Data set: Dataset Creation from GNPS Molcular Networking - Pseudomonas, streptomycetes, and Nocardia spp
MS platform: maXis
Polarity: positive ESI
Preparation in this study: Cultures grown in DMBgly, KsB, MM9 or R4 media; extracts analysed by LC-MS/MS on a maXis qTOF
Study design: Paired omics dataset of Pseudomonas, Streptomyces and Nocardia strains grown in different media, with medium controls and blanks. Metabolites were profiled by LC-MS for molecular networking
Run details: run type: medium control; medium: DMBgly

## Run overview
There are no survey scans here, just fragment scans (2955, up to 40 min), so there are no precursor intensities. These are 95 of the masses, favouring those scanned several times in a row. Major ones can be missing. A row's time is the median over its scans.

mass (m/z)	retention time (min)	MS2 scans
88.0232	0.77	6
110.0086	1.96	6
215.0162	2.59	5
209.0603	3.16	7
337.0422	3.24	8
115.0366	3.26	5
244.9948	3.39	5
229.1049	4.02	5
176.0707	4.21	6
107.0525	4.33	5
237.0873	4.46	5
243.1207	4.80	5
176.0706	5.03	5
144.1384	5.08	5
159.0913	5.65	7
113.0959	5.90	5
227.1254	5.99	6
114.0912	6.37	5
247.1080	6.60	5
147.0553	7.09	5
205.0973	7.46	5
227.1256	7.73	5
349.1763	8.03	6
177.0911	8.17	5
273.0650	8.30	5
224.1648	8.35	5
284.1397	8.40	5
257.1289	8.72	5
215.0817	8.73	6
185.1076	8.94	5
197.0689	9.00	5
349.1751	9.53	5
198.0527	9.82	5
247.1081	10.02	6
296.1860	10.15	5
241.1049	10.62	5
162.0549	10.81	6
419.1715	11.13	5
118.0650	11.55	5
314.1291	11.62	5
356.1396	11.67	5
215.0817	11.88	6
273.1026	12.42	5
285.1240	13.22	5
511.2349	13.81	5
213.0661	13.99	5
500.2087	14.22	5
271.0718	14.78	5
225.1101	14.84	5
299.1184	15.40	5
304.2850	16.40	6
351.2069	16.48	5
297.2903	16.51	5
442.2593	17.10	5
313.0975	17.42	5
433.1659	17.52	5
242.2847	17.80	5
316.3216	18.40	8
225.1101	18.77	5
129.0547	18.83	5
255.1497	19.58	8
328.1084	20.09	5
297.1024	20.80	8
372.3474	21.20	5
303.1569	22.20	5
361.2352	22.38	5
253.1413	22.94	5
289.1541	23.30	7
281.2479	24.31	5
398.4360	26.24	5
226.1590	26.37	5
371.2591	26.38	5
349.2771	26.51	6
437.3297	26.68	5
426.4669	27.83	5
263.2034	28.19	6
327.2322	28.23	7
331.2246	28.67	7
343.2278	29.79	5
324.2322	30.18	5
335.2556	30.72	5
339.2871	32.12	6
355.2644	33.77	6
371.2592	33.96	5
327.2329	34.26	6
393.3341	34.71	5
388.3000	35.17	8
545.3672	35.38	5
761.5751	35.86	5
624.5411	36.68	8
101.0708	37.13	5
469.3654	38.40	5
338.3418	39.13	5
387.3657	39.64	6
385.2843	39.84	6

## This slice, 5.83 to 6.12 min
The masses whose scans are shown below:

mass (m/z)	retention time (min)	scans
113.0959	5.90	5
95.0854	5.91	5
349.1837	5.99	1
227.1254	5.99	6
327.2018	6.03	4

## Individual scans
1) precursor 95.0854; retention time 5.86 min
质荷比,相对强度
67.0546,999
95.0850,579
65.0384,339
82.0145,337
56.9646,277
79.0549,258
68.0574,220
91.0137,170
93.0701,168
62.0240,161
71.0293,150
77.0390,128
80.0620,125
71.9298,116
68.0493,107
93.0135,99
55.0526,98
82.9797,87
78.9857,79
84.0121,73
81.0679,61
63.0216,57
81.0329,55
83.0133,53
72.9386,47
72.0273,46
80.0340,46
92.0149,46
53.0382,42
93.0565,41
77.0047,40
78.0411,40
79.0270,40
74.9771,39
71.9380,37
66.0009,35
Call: Ion formula C7H11+; adduct and structure open.

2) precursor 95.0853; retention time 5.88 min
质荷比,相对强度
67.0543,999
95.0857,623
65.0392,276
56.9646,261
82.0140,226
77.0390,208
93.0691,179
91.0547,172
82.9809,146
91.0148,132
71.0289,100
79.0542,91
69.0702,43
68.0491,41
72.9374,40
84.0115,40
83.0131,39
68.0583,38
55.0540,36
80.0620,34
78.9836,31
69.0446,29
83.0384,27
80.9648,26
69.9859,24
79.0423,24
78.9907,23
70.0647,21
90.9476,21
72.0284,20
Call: Ion formula C7H11+; adduct and structure open.

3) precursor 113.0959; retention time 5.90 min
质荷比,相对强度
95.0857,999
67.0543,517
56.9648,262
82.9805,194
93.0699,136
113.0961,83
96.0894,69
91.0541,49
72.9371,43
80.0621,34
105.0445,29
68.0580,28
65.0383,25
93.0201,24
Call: Ion C7H13O+, likely [M+H]+ of C7H12O; structure open. Estimated probability 0.98.
Assigned peaks: 113.0961 precursor | 95.0857 C7H11+ (loss of H2O) | 67.0543 C5H7+ (loss of C2H6O)

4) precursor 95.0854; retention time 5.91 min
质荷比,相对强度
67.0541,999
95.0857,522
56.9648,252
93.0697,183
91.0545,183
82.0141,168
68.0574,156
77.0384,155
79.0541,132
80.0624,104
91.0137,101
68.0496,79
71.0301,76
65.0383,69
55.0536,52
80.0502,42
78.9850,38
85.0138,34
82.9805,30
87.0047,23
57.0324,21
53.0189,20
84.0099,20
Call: Appears at about the same time as scan 3, and the two masses fit one molecule, C7H12O, as [M+H]+ there and [M+H-H2O]+ here. The ion is then C7H11+.
Assigned peaks: 95.0857 precursor | 79.0541 C6H7+ (loss of CH4) | 67.0541 C5H7+ (loss of C2H4) | 65.0383 C5H5+ (loss of C2H6) | 55.0536 C4H7+ (loss of C3H4)

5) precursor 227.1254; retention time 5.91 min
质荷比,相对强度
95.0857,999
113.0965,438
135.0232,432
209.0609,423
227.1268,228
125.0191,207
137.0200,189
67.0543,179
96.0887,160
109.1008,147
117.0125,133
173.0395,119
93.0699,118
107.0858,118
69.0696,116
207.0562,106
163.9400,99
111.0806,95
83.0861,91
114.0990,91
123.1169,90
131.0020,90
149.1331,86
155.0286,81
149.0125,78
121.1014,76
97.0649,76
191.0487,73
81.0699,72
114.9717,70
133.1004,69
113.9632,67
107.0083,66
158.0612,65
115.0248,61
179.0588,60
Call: Small ions: 113.0965 C7H13O+, 83.0861 C6H11+, 69.0696 C5H9+. No confident formula. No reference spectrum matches.

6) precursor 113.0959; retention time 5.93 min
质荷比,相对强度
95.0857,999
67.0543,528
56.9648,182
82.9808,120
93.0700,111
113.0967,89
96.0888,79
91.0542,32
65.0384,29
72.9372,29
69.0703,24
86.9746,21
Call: Ion C7H13O+, likely [M+H]+ of C7H12O; structure open. Estimated probability 0.98.
Assigned peaks: 113.0967 precursor | 95.0857 C7H11+ (loss of H2O) | 67.0543 C5H7+ (loss of C2H6O)

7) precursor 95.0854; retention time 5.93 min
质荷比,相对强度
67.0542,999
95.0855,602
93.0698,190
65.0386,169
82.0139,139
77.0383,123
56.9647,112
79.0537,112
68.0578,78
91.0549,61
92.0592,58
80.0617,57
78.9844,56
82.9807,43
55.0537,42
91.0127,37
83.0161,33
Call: Appears at about the same time as scan 3, and together they fit one molecule, C7H12O, as [M+H]+ there and [M+H-H2O]+ here. That would make the ion C7H11+.
Assigned peaks: 95.0855 precursor | 79.0537 C6H7+ (loss of CH4) | 67.0542 C5H7+ (loss of C2H4) | 65.0386 C5H5+ (loss of C2H6) | 55.0537 C4H7+ (loss of C3H4)

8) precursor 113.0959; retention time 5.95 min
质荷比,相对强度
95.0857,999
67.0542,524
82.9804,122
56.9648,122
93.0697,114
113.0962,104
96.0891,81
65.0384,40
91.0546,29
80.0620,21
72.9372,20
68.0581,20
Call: Ion formula C7H13O+; adduct and structure open. Estimated probability 1.00.
Assigned peaks: 113.0962 precursor | 95.0857 C7H11+ (loss of H2O) | 67.0542 C5H7+ (loss of C2H6O)

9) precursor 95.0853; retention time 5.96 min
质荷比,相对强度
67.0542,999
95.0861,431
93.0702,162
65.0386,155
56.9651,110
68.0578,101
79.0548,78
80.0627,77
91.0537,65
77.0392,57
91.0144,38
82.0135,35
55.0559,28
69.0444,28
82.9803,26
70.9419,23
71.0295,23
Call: Comes out with scan 3, and together they fit one molecule, C7H12O, as [M+H]+ there and [M+H-H2O]+ here. That would make the ion C7H11+.
Possible structures for C7H12O [M+H-H2O]+ (probability): bicyclo[3.2.0]heptan-1-ol, OC12CCCC1CC2, p=8% | Exo-Norborneol, OC1CC2CCC1C2, p=3% | not listed, p=89%
Assigned peaks: 95.0861 precursor | 79.0548 C6H7+ (loss of CH4) | 67.0542 C5H7+ (loss of C2H4) | 65.0386 C5H5+ (loss of C2H6)

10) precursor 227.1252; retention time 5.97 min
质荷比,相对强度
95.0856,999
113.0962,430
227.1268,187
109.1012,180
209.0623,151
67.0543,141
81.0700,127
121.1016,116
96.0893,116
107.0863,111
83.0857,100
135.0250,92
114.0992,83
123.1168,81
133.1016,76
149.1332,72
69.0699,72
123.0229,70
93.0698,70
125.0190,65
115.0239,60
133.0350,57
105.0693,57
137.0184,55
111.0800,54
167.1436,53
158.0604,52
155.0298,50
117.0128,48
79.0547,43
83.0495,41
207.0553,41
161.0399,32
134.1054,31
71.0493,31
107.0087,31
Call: Small ions: 113.0962 C7H13O+, 83.0857 C6H11+, 69.0699 C5H9+. No confident formula. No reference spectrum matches.

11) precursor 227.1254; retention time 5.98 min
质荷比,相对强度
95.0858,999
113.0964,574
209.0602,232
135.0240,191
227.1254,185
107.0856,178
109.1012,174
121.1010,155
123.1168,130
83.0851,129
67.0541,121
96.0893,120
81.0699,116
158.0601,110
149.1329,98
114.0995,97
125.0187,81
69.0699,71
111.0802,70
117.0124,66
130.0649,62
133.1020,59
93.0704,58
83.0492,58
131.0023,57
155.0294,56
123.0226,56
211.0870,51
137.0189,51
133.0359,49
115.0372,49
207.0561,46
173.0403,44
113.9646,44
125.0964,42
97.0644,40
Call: Small ions: 130.0649 C9H8N+, 113.0964 C7H13O+, 83.0851 C6H11+, 69.0699 C5H9+. No confident formula. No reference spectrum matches.

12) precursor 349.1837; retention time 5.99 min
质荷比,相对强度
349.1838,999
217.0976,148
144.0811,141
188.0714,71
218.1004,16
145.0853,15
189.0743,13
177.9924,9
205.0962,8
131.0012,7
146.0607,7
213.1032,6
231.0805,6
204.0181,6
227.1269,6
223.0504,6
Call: Tentative composition C14H30NaO8+. Another ion of the same compound would help confirm this.

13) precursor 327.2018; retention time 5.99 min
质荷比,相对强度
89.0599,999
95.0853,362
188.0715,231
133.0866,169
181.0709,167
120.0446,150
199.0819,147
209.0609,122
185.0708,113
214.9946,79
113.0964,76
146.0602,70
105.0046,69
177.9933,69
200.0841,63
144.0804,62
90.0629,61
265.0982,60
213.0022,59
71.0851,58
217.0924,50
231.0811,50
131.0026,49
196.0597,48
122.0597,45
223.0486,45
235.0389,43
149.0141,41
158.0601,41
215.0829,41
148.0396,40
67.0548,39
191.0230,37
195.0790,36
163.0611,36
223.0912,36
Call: Tentatively heptaethylene glycol, OCCOCCOCCOCCOCCOCCOCCO (C14H30O8, [M+H]+). Estimated probability 0.58.
Possible structures for C14H30O8 [M+H]+ (probability): heptaethylene glycol, OCCOCCOCCOCCOCCOCCOCCO, p=58% | not listed, p=42%
Assigned peaks: 199.0819 C6H15O7+ | 181.0709 C6H13O6+ | 133.0866 C6H13O3+ | 113.0964 C7H13O+ | 95.0853 C7H11+ | 89.0599 C4H9O2+ | 71.0851 C5H11+

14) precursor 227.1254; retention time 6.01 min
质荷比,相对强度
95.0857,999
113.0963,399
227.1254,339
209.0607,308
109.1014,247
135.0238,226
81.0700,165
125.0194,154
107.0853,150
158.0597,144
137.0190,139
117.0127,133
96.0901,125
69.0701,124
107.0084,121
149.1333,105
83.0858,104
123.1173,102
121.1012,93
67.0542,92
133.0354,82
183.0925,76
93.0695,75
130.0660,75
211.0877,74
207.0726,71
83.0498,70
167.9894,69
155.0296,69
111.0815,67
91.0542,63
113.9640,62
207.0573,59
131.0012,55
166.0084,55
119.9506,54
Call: Small ions: 113.0963 C7H13O+, 93.0695 C7H9+, 83.0858 C6H11+, 69.0701 C5H9+. No confident formula. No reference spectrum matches.

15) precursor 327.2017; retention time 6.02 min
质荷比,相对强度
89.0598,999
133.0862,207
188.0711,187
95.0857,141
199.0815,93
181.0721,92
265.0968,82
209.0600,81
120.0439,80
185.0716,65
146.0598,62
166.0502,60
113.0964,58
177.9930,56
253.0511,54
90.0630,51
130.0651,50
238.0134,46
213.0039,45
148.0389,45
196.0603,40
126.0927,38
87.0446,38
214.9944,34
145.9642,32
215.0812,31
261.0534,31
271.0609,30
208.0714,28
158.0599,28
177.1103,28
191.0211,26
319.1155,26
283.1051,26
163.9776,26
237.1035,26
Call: C14H30O8, seen as [M+H]+; assigned to heptaethylene glycol, OCCOCCOCCOCCOCCOCCOCCO. Estimated probability 0.92.
Possible structures for C14H30O8 [M+H]+ (probability): heptaethylene glycol, OCCOCCOCCOCCOCCOCCOCCO, p=92% | not listed, p=8%
Assigned peaks: 199.0815 C6H15O7+ | 133.0862 C6H13O3+ from *CCOCCOCCO | 113.0964 C7H13O+ | 95.0857 C7H11+ | 89.0598 C4H9O2+ from *CCOCCO

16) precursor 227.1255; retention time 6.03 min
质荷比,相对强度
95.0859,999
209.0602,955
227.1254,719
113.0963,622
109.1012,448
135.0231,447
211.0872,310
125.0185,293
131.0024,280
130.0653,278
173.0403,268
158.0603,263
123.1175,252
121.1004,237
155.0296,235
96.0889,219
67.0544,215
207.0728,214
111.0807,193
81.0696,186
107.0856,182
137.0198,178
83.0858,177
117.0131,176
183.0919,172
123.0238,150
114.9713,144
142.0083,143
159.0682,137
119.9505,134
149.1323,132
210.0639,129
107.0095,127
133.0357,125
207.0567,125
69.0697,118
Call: Small ions: 130.0653 C9H8N+, 113.0963 C7H13O+, 83.0858 C6H11+, 81.0696 C6H9+, 69.0697 C5H9+. Possible markers: 130.0653 (indole methylene). No confident formula. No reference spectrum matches.

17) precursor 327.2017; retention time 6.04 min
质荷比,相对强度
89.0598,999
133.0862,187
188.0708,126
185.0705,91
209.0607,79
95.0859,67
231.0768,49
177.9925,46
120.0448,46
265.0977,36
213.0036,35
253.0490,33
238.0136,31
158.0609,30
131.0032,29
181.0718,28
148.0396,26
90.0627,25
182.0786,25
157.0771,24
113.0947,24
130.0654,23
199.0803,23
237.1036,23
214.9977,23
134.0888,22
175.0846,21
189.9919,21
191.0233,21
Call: Tentatively heptaethylene glycol, OCCOCCOCCOCCOCCOCCOCCO (C14H30O8, [M+H]+). Estimated probability 0.58.
Possible structures for C14H30O8 [M+H]+ (probability): heptaethylene glycol, OCCOCCOCCOCCOCCOCCOCCO, p=58% | not listed, p=42%
Assigned peaks: 133.0862 C6H13O3+ | 95.0859 C7H11+ | 89.0598 C4H9O2+

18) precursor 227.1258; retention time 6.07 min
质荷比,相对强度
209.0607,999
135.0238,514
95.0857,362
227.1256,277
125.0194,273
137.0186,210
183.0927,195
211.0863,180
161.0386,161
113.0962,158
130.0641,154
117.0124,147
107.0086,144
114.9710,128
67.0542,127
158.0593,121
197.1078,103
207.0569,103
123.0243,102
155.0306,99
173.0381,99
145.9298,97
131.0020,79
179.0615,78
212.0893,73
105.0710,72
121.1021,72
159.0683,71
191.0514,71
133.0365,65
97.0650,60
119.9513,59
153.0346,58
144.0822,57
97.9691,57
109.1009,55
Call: Small ions: 113.0962 C7H13O+, 109.1009 C8H13+, 67.0542 C5H7+. No confident formula. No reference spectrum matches.

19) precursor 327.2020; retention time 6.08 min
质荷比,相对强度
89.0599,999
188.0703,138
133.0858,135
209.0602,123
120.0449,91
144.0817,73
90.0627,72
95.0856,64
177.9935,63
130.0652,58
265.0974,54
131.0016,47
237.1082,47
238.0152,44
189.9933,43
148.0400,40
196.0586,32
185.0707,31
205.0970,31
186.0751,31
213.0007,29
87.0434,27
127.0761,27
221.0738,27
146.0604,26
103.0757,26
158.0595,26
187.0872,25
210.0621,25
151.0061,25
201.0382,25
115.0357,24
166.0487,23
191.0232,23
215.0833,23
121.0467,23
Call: Tentatively heptaethylene glycol, OCCOCCOCCOCCOCCOCCOCCO (C14H30O8, [M+H]+). Estimated probability 0.58.
Possible structures for C14H30O8 [M+H]+ (probability): heptaethylene glycol, OCCOCCOCCOCCOCCOCCOCCO, p=58% | not listed, p=42%
Assigned peaks: 133.0858 C6H13O3+ | 95.0856 C7H11+ | 89.0599 C4H9O2+

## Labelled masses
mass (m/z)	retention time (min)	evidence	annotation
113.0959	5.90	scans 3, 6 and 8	probably C7H12O [M+H]+
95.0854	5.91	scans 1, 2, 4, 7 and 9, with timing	probably [M+H-H2O]+ of the molecule that gives 113.0959 (C7H12O)
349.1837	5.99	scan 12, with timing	probably [M+Na]+ of the molecule that gives 327.2018 (heptaethylene glycol), usually a lab contaminant
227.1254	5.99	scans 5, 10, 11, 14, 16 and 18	unassigned
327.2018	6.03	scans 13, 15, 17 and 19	heptaethylene glycol, C14H30O8 [M+H]+, usually a lab contaminant

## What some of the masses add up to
- At 5.90 min, 2 masses probably come from one molecule, C7H12O: 113.0959 [M+H]+ and 95.0854 [M+H-H2O]+.
- At 6.03 min, 2 masses probably come from one molecule, heptaethylene glycol (C14H30O8), usually a lab contaminant: 327.2018 [M+H]+ and 349.1837 [M+Na]+.